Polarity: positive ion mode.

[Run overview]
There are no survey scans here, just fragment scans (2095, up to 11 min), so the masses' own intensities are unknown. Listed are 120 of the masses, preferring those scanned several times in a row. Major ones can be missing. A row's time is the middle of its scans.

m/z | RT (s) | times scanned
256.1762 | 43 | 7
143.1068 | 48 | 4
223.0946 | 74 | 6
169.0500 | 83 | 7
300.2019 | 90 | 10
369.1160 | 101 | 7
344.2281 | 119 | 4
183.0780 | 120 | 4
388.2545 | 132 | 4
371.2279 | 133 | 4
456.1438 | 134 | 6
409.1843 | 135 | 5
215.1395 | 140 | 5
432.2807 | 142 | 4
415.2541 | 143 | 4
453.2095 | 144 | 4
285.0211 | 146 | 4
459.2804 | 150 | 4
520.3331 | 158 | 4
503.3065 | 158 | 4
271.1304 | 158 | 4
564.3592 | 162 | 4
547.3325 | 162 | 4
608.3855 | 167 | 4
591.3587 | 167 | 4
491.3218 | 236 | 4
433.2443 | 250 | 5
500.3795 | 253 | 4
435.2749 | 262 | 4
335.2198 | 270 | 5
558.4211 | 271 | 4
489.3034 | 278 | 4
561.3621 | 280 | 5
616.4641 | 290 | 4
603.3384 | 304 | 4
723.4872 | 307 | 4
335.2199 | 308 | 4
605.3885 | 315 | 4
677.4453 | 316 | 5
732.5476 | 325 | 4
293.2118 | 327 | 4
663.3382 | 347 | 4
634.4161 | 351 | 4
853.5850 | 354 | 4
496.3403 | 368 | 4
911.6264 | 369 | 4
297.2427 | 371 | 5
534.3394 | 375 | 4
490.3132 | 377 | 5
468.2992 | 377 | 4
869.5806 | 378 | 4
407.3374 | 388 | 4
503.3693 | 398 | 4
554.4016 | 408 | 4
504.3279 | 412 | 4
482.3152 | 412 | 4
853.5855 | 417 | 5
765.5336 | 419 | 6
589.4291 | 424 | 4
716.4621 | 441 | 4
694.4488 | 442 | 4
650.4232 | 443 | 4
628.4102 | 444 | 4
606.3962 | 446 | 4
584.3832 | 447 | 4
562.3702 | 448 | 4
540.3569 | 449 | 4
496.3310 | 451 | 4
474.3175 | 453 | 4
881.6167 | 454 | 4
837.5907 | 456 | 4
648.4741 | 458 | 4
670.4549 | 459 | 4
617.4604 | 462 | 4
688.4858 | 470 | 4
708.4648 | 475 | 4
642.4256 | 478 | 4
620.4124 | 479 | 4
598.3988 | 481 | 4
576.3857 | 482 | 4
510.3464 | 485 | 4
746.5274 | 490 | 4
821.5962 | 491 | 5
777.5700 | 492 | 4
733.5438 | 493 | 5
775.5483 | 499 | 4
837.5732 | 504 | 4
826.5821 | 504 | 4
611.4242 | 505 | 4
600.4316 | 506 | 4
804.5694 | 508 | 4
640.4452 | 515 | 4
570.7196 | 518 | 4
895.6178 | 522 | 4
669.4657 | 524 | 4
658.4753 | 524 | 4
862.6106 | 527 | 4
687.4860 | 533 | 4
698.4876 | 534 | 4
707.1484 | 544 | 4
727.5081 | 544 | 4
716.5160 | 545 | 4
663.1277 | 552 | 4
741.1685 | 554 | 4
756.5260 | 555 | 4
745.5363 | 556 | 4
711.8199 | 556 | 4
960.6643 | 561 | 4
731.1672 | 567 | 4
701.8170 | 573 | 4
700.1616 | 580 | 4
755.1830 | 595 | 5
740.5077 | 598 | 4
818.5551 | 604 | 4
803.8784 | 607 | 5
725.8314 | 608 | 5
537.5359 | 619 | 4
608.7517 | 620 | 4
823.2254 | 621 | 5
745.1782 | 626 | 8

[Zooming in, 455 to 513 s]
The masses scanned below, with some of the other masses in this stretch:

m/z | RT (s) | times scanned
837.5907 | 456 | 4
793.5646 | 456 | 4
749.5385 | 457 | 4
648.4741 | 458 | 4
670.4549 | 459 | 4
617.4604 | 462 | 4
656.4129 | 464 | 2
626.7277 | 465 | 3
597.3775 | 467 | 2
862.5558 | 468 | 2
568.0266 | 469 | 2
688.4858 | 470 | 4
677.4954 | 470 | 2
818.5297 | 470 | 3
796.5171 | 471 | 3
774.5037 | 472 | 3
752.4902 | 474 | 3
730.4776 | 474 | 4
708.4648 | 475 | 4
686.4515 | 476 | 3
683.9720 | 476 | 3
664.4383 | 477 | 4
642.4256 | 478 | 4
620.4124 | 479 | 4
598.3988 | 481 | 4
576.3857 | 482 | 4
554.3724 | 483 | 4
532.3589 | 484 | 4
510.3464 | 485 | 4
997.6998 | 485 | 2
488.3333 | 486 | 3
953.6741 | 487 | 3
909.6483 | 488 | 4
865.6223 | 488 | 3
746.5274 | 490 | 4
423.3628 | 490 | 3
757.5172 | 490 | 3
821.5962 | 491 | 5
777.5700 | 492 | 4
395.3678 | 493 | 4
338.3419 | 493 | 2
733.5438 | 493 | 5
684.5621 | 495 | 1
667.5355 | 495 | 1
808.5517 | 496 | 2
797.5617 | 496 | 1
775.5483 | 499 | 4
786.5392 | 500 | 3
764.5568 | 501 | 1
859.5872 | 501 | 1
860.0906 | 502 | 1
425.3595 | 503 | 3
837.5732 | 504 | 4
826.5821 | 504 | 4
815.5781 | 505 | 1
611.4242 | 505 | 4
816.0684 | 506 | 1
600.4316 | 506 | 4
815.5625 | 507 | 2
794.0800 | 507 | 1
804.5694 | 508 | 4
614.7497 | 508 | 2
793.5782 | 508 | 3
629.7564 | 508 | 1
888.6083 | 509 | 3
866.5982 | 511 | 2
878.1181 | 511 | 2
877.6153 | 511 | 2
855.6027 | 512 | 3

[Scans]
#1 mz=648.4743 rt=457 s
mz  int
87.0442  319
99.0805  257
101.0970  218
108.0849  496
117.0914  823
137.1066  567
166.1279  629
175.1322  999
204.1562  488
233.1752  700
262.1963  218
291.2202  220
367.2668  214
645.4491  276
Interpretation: Fragments with one fitting formula: 137.1066 C8H13N2+, 117.0914 C6H13O2+, 99.0805 C6H11O+, 87.0442 C4H7O2+.

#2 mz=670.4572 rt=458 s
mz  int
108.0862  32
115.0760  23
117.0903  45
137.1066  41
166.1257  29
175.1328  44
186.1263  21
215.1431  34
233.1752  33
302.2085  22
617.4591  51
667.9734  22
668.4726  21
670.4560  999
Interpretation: Fragments with one fitting formula: 137.1066 C8H13N2+.

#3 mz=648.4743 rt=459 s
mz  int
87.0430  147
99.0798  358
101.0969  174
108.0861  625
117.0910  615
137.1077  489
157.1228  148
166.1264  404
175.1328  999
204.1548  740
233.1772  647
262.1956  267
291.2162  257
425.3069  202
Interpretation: Fragments with one fitting formula: 137.1077 C8H13N2+, 117.0910 C6H13O2+.

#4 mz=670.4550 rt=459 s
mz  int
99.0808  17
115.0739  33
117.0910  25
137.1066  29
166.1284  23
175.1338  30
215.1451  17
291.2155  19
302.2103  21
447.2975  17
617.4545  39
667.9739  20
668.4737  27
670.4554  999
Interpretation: Fragments with one fitting formula: 137.1066 C8H13N2+, 117.0910 C6H13O2+, 99.0808 C6H11O+.

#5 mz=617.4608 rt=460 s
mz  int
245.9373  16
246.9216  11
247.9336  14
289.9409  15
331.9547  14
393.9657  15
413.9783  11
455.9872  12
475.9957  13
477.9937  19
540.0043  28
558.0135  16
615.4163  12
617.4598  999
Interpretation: Tentative composition C32H66NaO9+. Another ion of the same compound would help confirm this.

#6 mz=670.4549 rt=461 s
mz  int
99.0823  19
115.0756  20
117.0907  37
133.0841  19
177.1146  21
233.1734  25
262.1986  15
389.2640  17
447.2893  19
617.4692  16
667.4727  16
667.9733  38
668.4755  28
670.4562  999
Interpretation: Fragments with one fitting formula: 117.0907 C6H13O2+, 115.0756 C6H11O2+.

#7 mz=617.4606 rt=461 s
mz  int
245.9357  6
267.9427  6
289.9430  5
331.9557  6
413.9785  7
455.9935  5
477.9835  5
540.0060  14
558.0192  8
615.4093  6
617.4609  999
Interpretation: Tentative composition C32H66NaO9+. Another ion of the same compound would help confirm this.

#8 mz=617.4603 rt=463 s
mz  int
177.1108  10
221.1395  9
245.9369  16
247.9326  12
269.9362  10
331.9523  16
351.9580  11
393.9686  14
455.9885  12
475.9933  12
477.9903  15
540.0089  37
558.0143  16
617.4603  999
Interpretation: Tentative composition C32H66NaO9+. Another ion of the same compound would help confirm this.

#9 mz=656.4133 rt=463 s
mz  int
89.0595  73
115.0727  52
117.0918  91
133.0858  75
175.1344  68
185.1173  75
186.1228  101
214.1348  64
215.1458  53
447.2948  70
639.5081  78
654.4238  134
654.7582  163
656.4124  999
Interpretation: Fragments with one fitting formula: 133.0858 C6H13O3+, 89.0595 C4H9O2+.

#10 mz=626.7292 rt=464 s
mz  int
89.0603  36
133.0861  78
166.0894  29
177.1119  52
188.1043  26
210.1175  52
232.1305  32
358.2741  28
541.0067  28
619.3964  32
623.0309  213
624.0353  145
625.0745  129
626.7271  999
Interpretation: Fragments with one fitting formula: 133.0861 C6H13O3+.

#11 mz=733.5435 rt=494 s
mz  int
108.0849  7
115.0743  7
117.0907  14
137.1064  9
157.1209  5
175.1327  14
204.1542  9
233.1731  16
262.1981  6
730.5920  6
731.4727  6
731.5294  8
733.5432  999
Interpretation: The ion is C38H78NaO11+. Another ion of the same compound would help confirm this.

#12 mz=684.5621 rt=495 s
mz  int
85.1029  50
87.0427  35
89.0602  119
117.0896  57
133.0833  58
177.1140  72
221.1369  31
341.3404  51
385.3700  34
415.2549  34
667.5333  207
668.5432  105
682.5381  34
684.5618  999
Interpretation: Tentative composition C36H78NO10+. (p = 0.85). Likely class: Organooxygen compounds.
Annotated peaks: m/z 684.5618 C36H78NO10+ precursor; m/z 667.5333 C36H75O10+ (NH3 lost); m/z 415.2549 C18H39O10+; m/z 341.3404 C22H45O2+

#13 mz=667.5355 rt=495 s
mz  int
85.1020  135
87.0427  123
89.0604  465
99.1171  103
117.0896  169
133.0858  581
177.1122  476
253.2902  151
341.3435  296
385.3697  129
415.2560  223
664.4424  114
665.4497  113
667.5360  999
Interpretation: Tentative composition C36H75O10+. A better scan would help confirm this.

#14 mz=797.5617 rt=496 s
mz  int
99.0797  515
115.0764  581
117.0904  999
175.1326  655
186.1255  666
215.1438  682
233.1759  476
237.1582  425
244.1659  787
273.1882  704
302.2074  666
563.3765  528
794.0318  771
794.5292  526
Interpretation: Unknown.

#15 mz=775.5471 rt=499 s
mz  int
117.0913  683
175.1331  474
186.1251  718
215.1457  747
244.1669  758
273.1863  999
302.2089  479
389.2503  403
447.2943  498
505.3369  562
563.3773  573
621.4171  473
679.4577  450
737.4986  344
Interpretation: Fragments with one fitting formula: 117.0913 C6H13O2+.

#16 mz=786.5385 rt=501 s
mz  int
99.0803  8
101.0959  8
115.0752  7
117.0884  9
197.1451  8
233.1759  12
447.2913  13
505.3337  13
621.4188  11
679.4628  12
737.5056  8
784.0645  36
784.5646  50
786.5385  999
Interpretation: Tentative composition C44H78NNaO7P+. Another ion of the same compound would help confirm this.

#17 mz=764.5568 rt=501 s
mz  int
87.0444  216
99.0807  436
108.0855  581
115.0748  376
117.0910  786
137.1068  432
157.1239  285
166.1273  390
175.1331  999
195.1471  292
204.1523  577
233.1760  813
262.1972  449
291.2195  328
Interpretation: A weak lead: PC O-36:6, C44H78NO7P, [M+H]+. A better scan would help confirm this. (p = 0.66).
Annotated peaks: m/z 291.2195 C18H29NO2+•; m/z 233.1760 C15H23NO+•; m/z 175.1331 C9H19O3+; m/z 117.0910 C6H13O2+; m/z 115.0748 C6H11O2+; m/z 99.0807 C6H11O+; m/z 87.0444 C4H7O2+

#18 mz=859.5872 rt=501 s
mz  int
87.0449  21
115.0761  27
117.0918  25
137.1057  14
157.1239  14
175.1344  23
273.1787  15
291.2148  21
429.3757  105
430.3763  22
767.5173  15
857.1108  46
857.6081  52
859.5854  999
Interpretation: Unknown.

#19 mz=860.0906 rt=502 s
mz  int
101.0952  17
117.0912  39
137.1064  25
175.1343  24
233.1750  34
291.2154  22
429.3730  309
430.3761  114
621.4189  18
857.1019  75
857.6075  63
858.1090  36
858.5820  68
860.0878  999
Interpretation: Fragments with one fitting formula: 137.1064 C8H13N2+, 117.0912 C6H13O2+.

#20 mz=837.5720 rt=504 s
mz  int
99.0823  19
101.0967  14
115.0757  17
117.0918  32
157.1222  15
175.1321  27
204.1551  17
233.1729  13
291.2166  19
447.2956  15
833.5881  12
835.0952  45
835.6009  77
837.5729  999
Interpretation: Fragments with one fitting formula: 157.1222 C9H17O2+, 115.0757 C6H11O2+.

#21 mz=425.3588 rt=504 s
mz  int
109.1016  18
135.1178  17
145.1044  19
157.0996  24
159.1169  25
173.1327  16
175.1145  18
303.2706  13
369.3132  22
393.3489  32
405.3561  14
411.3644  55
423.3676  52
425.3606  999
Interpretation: Tentative composition C24H50NaO4+. Another ion of the same compound would help confirm this.

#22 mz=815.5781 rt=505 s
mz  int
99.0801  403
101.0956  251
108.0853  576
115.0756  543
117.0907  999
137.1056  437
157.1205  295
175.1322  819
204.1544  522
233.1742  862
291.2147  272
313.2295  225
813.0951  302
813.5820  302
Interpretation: Fragments with one fitting formula: 117.0907 C6H13O2+, 115.0756 C6H11O2+, 99.0801 C6H11O+.

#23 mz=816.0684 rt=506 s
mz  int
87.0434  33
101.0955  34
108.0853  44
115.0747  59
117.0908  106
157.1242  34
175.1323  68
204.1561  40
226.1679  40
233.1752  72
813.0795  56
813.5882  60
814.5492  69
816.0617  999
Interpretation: Fragments with one fitting formula: 117.0908 C6H13O2+, 87.0434 C4H7O2+.

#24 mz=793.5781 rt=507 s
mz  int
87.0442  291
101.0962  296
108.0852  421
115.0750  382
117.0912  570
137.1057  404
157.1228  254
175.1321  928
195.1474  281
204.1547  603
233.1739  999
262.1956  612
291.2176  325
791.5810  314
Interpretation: Fragments with one fitting formula: 157.1228 C9H17O2+, 117.0912 C6H13O2+, 115.0750 C6H11O2+, 101.0962 C6H13O+, 87.0442 C4H7O2+.

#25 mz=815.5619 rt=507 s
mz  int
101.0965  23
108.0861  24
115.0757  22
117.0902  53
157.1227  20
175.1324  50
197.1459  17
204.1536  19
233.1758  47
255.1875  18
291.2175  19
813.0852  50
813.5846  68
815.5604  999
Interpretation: Tentative composition C42H82NNaO10P+. The selected precursor is its M+1 isotope peak.

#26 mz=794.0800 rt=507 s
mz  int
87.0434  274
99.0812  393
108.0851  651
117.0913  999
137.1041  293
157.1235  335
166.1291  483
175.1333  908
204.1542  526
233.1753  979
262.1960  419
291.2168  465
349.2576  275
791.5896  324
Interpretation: Fragments with one fitting formula: 117.0913 C6H13O2+, 87.0434 C4H7O2+.

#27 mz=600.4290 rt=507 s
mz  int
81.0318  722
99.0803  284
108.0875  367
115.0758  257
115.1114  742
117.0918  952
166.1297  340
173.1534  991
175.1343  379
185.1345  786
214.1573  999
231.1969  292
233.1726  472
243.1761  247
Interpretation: Fragments with one fitting formula: 173.1534 C10H21O2+, 115.1114 C7H15O+, 115.0758 C6H11O2+, 99.0803 C6H11O+.

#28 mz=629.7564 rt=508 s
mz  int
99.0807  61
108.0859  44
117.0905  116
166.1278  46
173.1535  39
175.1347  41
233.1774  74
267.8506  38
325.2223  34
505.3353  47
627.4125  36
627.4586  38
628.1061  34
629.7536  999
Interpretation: Fragments with one fitting formula: 173.1535 C10H21O2+, 99.0807 C6H11O+.

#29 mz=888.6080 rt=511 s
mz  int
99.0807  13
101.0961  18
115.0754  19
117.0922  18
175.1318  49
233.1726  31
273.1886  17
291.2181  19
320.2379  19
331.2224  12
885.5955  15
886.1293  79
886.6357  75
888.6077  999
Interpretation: Fragments with one fitting formula: 115.0754 C6H11O2+, 101.0961 C6H13O+, 99.0807 C6H11O+.

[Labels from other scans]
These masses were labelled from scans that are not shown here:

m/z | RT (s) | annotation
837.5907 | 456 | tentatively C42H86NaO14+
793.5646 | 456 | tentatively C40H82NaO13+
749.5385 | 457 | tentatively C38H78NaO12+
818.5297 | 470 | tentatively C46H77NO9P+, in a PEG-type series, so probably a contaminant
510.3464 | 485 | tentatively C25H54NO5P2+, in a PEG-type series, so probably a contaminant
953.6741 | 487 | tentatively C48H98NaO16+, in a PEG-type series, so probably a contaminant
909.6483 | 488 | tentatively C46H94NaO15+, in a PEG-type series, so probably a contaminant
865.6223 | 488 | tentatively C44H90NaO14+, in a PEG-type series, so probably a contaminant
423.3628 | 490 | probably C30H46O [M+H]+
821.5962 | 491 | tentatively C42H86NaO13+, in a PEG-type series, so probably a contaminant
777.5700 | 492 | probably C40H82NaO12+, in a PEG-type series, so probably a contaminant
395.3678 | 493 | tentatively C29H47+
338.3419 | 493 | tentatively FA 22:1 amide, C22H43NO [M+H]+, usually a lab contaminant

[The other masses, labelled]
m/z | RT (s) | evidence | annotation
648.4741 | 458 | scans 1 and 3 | unknown
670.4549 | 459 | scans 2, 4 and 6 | unknown
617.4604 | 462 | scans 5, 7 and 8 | tentatively C32H66NaO9+
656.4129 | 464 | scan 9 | unknown
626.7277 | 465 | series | likely a PEG-type polymer or detergent, one of a series 44.026 Da apart in neutral mass
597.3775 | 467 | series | likely a PEG-type polymer or detergent, one of a series 44.026 Da apart in neutral mass
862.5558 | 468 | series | likely a PEG-type polymer or detergent, one of a series 44.026 Da apart in neutral mass
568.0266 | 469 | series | likely a PEG-type polymer or detergent, one of a series 44.026 Da apart in neutral mass
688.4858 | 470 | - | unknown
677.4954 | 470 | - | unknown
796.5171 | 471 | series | likely a PEG-type polymer or detergent, one of a series 44.026 Da apart in neutral mass
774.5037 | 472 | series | likely a PEG-type polymer or detergent, one of a series 44.026 Da apart in neutral mass
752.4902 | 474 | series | likely a PEG-type polymer or detergent, one of a series 44.026 Da apart in neutral mass
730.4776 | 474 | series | likely a PEG-type polymer or detergent, one of a series 44.026 Da apart in neutral mass
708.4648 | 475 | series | likely a PEG-type polymer or detergent, one of a series 44.026 Da apart in neutral mass
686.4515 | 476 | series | likely a PEG-type polymer or detergent, one of a series 44.026 Da apart in neutral mass
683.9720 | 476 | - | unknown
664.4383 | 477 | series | likely a PEG-type polymer or detergent, one of a series 44.026 Da apart in neutral mass
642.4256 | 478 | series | likely a PEG-type polymer or detergent, one of a series 44.026 Da apart in neutral mass
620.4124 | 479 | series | likely a PEG-type polymer or detergent, one of a series 44.026 Da apart in neutral mass
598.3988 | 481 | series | likely a PEG-type polymer or detergent, one of a series 44.026 Da apart in neutral mass
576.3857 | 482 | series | likely a PEG-type polymer or detergent, one of a series 44.026 Da apart in neutral mass
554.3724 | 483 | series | likely a PEG-type polymer or detergent, one of a series 44.026 Da apart in neutral mass
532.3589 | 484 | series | likely a PEG-type polymer or detergent, one of a series 44.026 Da apart in neutral mass
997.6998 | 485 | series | likely a PEG-type polymer or detergent, one of a series 44.026 Da apart in neutral mass
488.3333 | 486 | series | likely a PEG-type polymer or detergent, one of a series 44.026 Da apart in neutral mass
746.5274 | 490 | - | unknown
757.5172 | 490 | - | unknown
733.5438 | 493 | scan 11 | probably C38H78NaO11+, in a PEG-type series, so probably a contaminant
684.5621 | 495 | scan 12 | tentatively C36H78NO10+
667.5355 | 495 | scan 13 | tentatively C36H75O10+
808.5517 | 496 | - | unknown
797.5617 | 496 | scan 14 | unknown
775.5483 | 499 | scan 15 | unknown
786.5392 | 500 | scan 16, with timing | probably [M+Na]+ of the molecule that gives 764.5568 (tentatively PC O-36:6)
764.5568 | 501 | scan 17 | tentatively PC O-36:6, C44H78NO7P [M+H]+
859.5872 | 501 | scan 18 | unknown
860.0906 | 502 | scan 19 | unknown
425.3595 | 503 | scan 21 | tentatively C24H50NaO4+
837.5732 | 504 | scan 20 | unknown
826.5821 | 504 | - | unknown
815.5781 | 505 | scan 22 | unknown
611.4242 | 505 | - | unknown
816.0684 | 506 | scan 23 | unknown
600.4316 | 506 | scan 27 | unknown
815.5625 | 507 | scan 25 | perhaps an isotope peak of C42H82NNaO10P+
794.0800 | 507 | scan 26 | unknown
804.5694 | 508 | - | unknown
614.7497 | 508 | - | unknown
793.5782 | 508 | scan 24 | unknown
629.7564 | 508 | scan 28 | unknown
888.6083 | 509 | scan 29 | unknown
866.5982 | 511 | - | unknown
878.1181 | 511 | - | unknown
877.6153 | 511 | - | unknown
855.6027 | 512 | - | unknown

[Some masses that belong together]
- At 501 s, 2 masses probably come from one molecule, tentatively PC O-36:6 (C44H78NO7P): 764.5568 [M+H]+ and 786.5392 [M+Na]+.